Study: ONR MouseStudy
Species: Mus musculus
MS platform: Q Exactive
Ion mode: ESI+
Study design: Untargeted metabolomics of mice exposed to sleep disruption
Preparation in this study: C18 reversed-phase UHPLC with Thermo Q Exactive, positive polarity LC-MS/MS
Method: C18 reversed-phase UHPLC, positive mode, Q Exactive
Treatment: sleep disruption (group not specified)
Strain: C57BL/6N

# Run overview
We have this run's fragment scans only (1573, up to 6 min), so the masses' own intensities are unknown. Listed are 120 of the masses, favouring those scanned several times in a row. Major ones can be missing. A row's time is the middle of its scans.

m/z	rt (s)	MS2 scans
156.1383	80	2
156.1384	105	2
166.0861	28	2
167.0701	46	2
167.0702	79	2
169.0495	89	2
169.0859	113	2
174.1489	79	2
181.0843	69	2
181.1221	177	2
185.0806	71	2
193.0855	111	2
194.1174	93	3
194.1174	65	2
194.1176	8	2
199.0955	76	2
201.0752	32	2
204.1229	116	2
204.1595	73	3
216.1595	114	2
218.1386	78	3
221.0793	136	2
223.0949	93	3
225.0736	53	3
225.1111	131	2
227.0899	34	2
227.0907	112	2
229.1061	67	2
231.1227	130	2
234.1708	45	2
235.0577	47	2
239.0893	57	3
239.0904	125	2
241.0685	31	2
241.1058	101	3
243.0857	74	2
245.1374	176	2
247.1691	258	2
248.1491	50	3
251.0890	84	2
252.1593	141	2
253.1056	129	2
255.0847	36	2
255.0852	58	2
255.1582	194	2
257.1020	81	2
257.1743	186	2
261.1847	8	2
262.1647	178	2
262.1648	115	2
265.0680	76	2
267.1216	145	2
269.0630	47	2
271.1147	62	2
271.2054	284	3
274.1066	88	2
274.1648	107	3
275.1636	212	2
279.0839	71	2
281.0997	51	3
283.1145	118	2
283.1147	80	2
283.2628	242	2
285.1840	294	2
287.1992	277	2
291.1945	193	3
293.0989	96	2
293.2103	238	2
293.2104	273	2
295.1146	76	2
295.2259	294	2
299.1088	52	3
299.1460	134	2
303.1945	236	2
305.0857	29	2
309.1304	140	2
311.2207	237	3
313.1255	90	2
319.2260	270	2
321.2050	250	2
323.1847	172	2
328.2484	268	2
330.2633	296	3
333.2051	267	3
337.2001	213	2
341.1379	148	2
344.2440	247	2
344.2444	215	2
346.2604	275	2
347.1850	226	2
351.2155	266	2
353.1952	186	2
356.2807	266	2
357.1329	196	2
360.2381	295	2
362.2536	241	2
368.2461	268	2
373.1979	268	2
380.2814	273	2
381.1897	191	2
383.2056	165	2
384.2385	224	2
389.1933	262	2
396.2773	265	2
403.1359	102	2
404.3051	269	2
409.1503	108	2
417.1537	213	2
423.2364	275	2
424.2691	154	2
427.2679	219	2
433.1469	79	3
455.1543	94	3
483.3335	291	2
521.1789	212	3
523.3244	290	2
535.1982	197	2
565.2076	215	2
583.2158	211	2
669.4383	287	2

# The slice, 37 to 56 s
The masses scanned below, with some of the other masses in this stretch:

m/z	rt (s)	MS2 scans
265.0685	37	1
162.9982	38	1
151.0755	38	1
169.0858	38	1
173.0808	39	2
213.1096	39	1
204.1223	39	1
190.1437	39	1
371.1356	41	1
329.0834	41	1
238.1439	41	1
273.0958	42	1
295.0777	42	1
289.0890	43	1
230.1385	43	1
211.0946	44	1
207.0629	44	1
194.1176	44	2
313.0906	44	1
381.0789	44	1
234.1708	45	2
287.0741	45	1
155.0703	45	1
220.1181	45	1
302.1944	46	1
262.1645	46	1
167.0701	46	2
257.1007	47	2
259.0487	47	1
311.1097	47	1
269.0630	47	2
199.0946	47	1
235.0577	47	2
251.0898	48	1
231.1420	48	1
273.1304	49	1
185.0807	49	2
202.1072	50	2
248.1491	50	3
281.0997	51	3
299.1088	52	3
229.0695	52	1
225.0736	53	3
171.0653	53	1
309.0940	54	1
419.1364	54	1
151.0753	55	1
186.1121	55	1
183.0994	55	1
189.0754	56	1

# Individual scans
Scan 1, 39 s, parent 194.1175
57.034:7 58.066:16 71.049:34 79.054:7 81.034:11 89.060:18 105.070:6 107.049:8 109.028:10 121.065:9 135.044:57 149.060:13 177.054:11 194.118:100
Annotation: C11H16NO2+; most likely C11H15NO2 as [M+H]+. No structure assigned. Confidence 0.72.
Assigned peaks:
  m/z 57.034 C3H5O+
  m/z 58.066 C3H8N+
  m/z 71.049 C4H7O+
  m/z 79.054 C6H7+
  m/z 81.034 C5H5O+
  m/z 105.070 C8H9+ loss of C3H7NO2
  m/z 107.049 C7H7O+ loss of C4H9NO
  m/z 109.028 C6H5O2+ loss of C5H11N
  m/z 121.065 C8H9O+ loss of C3H7NO
  m/z 135.044 C8H7O2+ loss of C3H9N
  m/z 149.060 C9H9O2+ loss of C2H7N
  m/z 194.118 C11H16NO2+ (precursor)

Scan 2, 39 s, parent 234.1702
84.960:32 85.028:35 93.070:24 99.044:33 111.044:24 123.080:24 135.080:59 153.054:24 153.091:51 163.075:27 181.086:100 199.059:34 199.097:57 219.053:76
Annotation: Best ion formula, uncertain: C11H24NO4+. This scan alone may not settle the call.

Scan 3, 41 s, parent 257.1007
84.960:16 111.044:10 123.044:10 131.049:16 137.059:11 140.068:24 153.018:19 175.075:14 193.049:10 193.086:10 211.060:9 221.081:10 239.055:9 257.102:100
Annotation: Best ion formula, uncertain: C12H17O6+. Confidence 0.60.
Assigned peaks:
  m/z 111.044 C6H7O2+
  m/z 123.044 C7H7O2+
  m/z 131.049 C9H7O+
  m/z 137.059 C8H9O2+
  m/z 153.018 C7H5O4+
  m/z 175.075 C11H11O2+
  m/z 193.049 C10H9O4+
  m/z 193.086 C11H13O3+ loss of CH2O2 + H2O
  m/z 211.060 C10H11O5+ loss of C2H6O
  m/z 221.081 C12H13O4+ loss of 2 H2O
  m/z 257.102 C12H17O6+ (precursor)

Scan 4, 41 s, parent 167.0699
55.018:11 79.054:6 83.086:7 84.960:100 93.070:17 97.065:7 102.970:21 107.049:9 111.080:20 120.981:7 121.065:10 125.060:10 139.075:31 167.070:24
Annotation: Ion formula C9H11O3+; adduct and structure open. Some main peaks are unassigned, so the spectrum may be mixed.

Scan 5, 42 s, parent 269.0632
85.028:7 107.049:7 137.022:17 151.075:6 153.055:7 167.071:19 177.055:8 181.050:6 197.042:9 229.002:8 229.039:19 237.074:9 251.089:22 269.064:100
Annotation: Ion formula C10H14NaO7+; adduct and structure open. This ion alone may not settle the call. Confidence 0.95.
Assigned peaks:
  m/z 85.028 C4H5O2+
  m/z 107.049 C7H7O+
  m/z 137.022 C5H6NaO3+
  m/z 151.075 C9H11O2+
  m/z 153.055 C8H9O3+
  m/z 167.071 C9H11O3+
  m/z 177.055 C10H9O3+
  m/z 181.050 C9H9O4+
  m/z 197.042 C7H10NaO5+ loss of C3H4O2
  m/z 269.064 C10H14NaO7+ (precursor)

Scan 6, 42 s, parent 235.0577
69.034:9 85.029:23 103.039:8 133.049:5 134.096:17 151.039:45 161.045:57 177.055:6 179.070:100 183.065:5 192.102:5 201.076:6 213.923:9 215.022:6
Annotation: Best ion formula, uncertain: C10H12NaO5+. This ion alone may not settle the call. Confidence 0.59.
Assigned peaks:
  m/z 69.034 C4H5O+
  m/z 85.029 C4H5O2+
  m/z 103.039 C4H7O3+
  m/z 133.049 C5H9O4+
  m/z 151.039 C8H7O3+ loss of C2H5NaO2
  m/z 161.045 C6H9O5+ loss of C4H3Na
  m/z 177.055 C10H9O3+
  m/z 183.065 C9H11O4+ loss of CHNaO

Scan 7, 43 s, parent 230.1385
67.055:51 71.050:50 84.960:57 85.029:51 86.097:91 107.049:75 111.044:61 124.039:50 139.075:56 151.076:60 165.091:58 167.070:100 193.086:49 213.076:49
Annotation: Ion formula C11H20NO4+; adduct and structure open. Confidence 0.97.
Assigned peaks:
  m/z 67.055 C5H7+
  m/z 71.050 C4H7O+
  m/z 85.029 C4H5O2+
  m/z 86.097 C5H12N+
  m/z 107.049 C7H7O+
  m/z 111.044 C6H7O2+
  m/z 124.039 C6H6NO2+
  m/z 139.075 C8H11O2+ loss of C3H9NO2
  m/z 151.076 C9H11O2+
  m/z 165.091 C10H13O2+
  m/z 167.070 C9H11O3+

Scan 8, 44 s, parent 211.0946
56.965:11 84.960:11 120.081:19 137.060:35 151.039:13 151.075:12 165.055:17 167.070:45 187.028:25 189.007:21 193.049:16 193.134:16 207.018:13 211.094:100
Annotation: Small ions: 120.081 C8H10N+. Often a marker: 120.081 (phenylalanine immonium); isomers are possible.

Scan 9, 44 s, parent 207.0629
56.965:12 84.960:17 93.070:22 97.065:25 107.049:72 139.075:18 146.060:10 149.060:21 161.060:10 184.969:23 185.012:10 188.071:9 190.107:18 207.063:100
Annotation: Small ions: 93.070 C7H9+.

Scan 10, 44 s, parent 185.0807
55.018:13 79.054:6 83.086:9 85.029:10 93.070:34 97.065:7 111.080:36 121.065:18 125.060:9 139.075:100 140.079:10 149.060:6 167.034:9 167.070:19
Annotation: Ion formula C9H13O4+; adduct and structure open. Confidence 1.00.
Assigned peaks:
  m/z 55.018 C3H3O+
  m/z 79.054 C6H7+
  m/z 83.086 C6H11+
  m/z 85.029 C4H5O2+
  m/z 93.070 C7H9+ loss of C2H4O4
  m/z 97.065 C6H9O+ loss of C3H4O3
  m/z 111.080 C7H11O+ loss of C2H2O3
  m/z 121.065 C8H9O+ loss of CH2O2 + H2O
  m/z 125.060 C7H9O2+ loss of C2H4O2
  m/z 139.075 C8H11O2+ loss of CH2O2
  m/z 149.060 C9H9O2+ loss of 2 H2O
  m/z 167.070 C9H11O3+ loss of H2O

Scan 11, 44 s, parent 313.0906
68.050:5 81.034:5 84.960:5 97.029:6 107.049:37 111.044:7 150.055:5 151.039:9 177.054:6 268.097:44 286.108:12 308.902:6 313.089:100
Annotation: Best ion formula, uncertain: C12H18NaO8+. This scan alone may not settle the call.

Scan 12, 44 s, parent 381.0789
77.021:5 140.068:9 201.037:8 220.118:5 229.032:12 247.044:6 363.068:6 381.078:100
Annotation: C15H18NaO10+; most likely C15H18O10 as [M+Na]+. No structure assigned. This ion alone may not settle the call. Confidence 0.82.
Assigned peaks:
  m/z 201.037 C6H10NaO6+
  m/z 229.032 C7H10NaO7+
  m/z 363.068 C15H16NaO9+ loss of H2O
  m/z 381.078 C15H18NaO10+ (precursor)

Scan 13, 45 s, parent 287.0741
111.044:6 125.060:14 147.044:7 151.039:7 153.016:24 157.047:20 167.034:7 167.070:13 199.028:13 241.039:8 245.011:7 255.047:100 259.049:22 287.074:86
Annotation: C10H16NaO8+; most likely C10H16O8 as [M+Na]+. No structure assigned. Confidence 0.96.
Assigned peaks:
  m/z 111.044 C6H7O2+
  m/z 125.060 C7H9O2+
  m/z 147.044 C9H7O2+
  m/z 151.039 C8H7O3+
  m/z 153.016 C5H6NaO4+
  m/z 157.047 C5H10NaO4+
  m/z 167.034 C8H7O4+
  m/z 167.070 C9H11O3+
  m/z 255.047 C9H12NaO7+ loss of CH4O
  m/z 287.074 C10H16NaO8+ (precursor)

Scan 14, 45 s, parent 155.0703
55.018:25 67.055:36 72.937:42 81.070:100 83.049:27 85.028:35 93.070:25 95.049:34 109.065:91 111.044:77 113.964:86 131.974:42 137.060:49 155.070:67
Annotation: Ion formula C8H11O3+; adduct and structure open. Confidence 1.00.
Assigned peaks:
  m/z 55.018 C3H3O+
  m/z 67.055 C5H7+ loss of C3H4O3
  m/z 81.070 C6H9+ loss of C2H2O3
  m/z 83.049 C5H7O+ loss of C3H4O2
  m/z 85.028 C4H5O2+ loss of C4H6O
  m/z 93.070 C7H9+ loss of CH2O3
  m/z 95.049 C6H7O+ loss of C2H4O2
  m/z 109.065 C7H9O+ loss of CH2O2
  m/z 111.044 C6H7O2+ loss of C2H4O
  m/z 137.060 C8H9O2+ loss of H2O
  m/z 155.070 C8H11O3+ (precursor)

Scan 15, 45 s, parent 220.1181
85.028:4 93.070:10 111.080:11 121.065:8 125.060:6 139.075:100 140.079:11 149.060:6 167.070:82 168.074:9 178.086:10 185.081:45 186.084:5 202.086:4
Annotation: C9H18NO5+; most likely C9H14O5 as [M+NH4]+. No structure assigned. Confidence 0.97.
Chance of each structure for C9H14O5 [M+NH4]+:
  4-oxononanedioic acid, O=C(O)CCCCC(=O)CCC(=O)O: 0.06
  5-oxononanedioic acid, O=C(O)CCCC(=O)CCCC(=O)O: 0.05
  none of these: 0.89
Assigned peaks:
  m/z 85.028 C4H5O2+
  m/z 93.070 C7H9+
  m/z 111.080 C7H11O+
  m/z 121.065 C8H9O+
  m/z 125.060 C7H9O2+
  m/z 139.075 C8H11O2+
  m/z 149.060 C9H9O2+
  m/z 167.070 C9H11O3+ loss of 2 H2O + NH3
  m/z 185.081 C9H13O4+ loss of H2O + NH3

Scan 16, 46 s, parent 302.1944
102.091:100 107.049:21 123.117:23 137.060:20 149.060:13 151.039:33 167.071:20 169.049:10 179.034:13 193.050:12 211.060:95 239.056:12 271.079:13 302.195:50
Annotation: [M+H]+ of C15H27NO5; best candidate, uncertain: CC1(C)CC(OC(=O)CCC(=O)O)CC(C)(C)N1CCO. This scan alone may not settle the call. Confidence 0.61.
Chance of each structure for C15H27NO5 [M+H]+:
  CC1(C)CC(OC(=O)CCC(=O)O)CC(C)(C)N1CCO: 0.61
  none of these: 0.39
Assigned peaks:
  m/z 102.091 C5H12NO+
  m/z 107.049 C7H7O+
  m/z 123.117 C9H15+
  m/z 137.060 C8H9O2+
  m/z 149.060 C9H9O2+
  m/z 151.039 C8H7O3+
  m/z 302.195 C15H28NO5+ (precursor)

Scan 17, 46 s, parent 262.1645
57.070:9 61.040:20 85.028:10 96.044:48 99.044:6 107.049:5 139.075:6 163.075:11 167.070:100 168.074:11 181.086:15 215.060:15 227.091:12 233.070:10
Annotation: Best ion formula, uncertain: C12H24NO5+. The call may need more than this one scan. Confidence 0.54.
Assigned peaks:
  m/z 57.070 C4H9+
  m/z 85.028 C4H5O2+
  m/z 99.044 C5H7O2+
  m/z 107.049 C7H7O+
  m/z 139.075 C8H11O2+
  m/z 163.075 C10H11O2+
  m/z 167.070 C9H11O3+
  m/z 181.086 C10H13O3+

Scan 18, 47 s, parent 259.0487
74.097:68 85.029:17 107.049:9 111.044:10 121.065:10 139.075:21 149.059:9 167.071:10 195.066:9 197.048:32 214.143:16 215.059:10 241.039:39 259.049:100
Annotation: Ranked ion formulas (unconfirmed): C10H12ClN2O4+, score 0.17. Precursor loses H2O to 241.039, CO2 to 215.059. Small ions: 85.029 C4H5O2+.

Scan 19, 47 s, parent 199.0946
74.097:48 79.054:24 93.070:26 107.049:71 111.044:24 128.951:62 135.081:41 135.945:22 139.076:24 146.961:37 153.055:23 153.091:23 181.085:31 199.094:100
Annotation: Precursor loses H2O to 181.085.

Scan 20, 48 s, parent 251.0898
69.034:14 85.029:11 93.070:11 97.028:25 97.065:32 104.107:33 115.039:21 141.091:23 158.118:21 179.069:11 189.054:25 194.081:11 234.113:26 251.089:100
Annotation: Small ions: 115.039 C5H7O3+, 104.107 C5H14NO+, 93.070 C7H9+, 85.029 C4H5O2+. Often a marker: 104.107 (choline); isomers are possible.

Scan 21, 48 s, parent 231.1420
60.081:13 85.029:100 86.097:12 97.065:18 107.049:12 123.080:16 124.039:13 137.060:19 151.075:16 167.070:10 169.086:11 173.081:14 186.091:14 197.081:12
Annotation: Best ion formula, uncertain: C11H20NO4+. The selected precursor is its M+1 isotope peak. Confidence 0.66.

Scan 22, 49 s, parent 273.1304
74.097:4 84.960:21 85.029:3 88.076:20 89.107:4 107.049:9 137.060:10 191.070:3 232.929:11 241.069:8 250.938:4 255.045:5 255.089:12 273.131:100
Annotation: Small ions: 89.107 C4H13N2+, 88.076 C4H10NO+, 74.097 C4H12N+.

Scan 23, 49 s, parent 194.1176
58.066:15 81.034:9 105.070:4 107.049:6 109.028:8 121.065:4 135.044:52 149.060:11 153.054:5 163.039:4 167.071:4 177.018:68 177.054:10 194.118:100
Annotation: C11H16NO2+; most likely C11H15NO2 as [M+H]+. No structure assigned. Confidence 0.83.
Assigned peaks:
  m/z 58.066 C3H8N+
  m/z 81.034 C5H5O+
  m/z 105.070 C8H9+ loss of C3H7NO2
  m/z 107.049 C7H7O+ loss of C4H9NO
  m/z 109.028 C6H5O2+ loss of C5H11N
  m/z 121.065 C8H9O+ loss of C3H7NO
  m/z 135.044 C8H7O2+ loss of C3H9N
  m/z 149.060 C9H9O2+ loss of C2H7N
  m/z 194.118 C11H16NO2+ (precursor)

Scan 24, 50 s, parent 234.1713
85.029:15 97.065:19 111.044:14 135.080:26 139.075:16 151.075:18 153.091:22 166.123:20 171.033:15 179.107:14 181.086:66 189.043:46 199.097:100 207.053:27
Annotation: Best ion formula, uncertain: C11H24NO4+. The call may need more than this one scan. Some main peaks are unassigned, so the spectrum may be mixed.

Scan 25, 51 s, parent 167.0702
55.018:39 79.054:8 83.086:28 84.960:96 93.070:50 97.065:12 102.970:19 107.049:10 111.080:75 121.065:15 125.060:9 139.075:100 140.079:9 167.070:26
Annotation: Elutes with scan 15, and together they fit one molecule, C9H14O5, as [M+NH4]+ there and [M+H-2H2O]+ here. The ion is then C9H11O3+.
Assigned peaks:
  m/z 55.018 C3H3O+
  m/z 79.054 C6H7+ loss of C3H4O3
  m/z 83.086 C6H11+ loss of C3O3
  m/z 93.070 C7H9+ loss of C2H2O3
  m/z 97.065 C6H9O+ loss of C3H2O2
  m/z 107.049 C7H7O+ loss of C2H4O2
  m/z 111.080 C7H11O+ loss of C2O2
  m/z 121.065 C8H9O+ loss of CH2O2
  m/z 125.060 C7H9O2+ loss of C2H2O
  m/z 139.075 C8H11O2+ loss of CO
  m/z 167.070 C9H11O3+ (precursor)

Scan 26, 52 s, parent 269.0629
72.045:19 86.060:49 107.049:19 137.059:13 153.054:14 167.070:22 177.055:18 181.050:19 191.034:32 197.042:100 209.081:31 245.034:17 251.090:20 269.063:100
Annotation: C10H14NaO7+; most likely C10H14O7 as [M+Na]+. No structure assigned. Confidence 0.71.
Assigned peaks:
  m/z 107.049 C7H7O+
  m/z 137.059 C8H9O2+
  m/z 153.054 C8H9O3+
  m/z 167.070 C9H11O3+
  m/z 177.055 C10H9O3+
  m/z 181.050 C9H9O4+
  m/z 191.034 C10H7O4+
  m/z 197.042 C7H10NaO5+ loss of C3H4O2
  m/z 269.063 C10H14NaO7+ (precursor)

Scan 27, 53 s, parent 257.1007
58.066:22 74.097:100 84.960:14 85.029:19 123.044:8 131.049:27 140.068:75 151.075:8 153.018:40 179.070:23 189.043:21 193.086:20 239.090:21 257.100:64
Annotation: Best ion formula, uncertain: C10H18NaO6+. This ion alone may not settle the call. Some main peaks are unassigned, so the spectrum may be mixed.

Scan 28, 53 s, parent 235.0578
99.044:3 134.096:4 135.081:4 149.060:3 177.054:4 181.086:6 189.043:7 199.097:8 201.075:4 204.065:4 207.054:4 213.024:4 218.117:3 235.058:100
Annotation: Unassigned.

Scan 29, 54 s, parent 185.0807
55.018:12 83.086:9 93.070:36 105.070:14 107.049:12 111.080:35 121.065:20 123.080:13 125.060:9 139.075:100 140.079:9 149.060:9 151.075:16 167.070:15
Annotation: Appears at about the same time as scan 15, and the two masses fit one molecule, C9H14O5, as [M+NH4]+ there and [M+H-H2O]+ here. The ion is then C9H13O4+.
Assigned peaks:
  m/z 83.086 C6H11+
  m/z 93.070 C7H9+ loss of C2H4O4
  m/z 105.070 C8H9+ loss of CH4O4
  m/z 111.080 C7H11O+ loss of C2H2O3
  m/z 121.065 C8H9O+ loss of CH2O2 + H2O
  m/z 123.080 C8H11O+ loss of CH2O3
  m/z 139.075 C8H11O2+ loss of CH2O2
  m/z 149.060 C9H9O2+ loss of 2 H2O
  m/z 167.070 C9H11O3+ loss of H2O

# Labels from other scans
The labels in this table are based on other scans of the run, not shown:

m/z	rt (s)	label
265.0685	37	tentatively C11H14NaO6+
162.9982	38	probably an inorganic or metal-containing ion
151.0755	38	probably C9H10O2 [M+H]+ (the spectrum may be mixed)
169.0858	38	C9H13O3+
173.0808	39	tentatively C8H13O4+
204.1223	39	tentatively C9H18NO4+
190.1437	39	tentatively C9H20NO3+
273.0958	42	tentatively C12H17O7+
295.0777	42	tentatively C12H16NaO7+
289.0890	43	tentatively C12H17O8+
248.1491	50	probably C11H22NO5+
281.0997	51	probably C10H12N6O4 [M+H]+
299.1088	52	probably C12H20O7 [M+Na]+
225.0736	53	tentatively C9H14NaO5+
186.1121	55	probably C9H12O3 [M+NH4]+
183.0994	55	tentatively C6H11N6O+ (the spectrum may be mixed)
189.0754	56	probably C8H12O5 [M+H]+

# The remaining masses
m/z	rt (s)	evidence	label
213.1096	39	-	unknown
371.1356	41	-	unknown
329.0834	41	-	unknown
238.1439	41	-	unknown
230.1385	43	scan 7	C11H20NO4+
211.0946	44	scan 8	unknown
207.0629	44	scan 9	unknown
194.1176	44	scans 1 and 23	probably C11H15NO2 [M+H]+
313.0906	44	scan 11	tentatively C12H18NaO8+
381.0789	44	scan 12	probably C15H18O10 [M+Na]+
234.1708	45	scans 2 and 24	tentatively C11H24NO4+
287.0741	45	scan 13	probably C10H16O8 [M+Na]+
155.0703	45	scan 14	C8H11O3+
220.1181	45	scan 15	probably C9H14O5 [M+NH4]+
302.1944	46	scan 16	tentatively CC1(C)CC(OC(=O)CCC(=O)O)CC(C)(C)N1CCO, C15H27NO5 [M+H]+, usually a lab contaminant
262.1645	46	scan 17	tentatively C12H24NO5+
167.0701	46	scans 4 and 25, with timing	probably [M+H-H2O]+ of the molecule that gives 185.0807 (C9H12O4)
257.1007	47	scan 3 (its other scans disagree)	tentatively C12H17O6+
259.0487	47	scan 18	unknown
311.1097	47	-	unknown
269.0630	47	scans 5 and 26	probably C10H14O7 [M+Na]+
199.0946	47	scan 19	unknown
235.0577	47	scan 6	tentatively C10H12NaO5+
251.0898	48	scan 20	unknown
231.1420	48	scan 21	perhaps an isotope peak of C11H20NO4+
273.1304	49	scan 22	unknown
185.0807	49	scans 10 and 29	probably C9H12O4 [M+H]+
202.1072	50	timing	probably [M+NH4]+ of the molecule that gives 185.0807 (C9H12O4)
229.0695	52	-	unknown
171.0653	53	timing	probably [M+H-H2O]+ of the molecule that gives 189.0754 (C8H12O5)
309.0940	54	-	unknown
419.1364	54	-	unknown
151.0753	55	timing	probably [M+H-H2O]+ of the molecule that gives 186.1121 (C9H12O3)

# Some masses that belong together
- At 49 s, 3 masses probably come from one molecule, C9H12O4: 185.0807 [M+H]+, 202.1072 [M+NH4]+ and 167.0701 [M+H-H2O]+.
- At 55 s, 2 masses probably come from one molecule, C9H12O3: 186.1121 [M+NH4]+ and 151.0753 [M+H-H2O]+.
- At 56 s, 2 masses probably come from one molecule, C8H12O5: 189.0754 [M+H]+ and 171.0653 [M+H-H2O]+.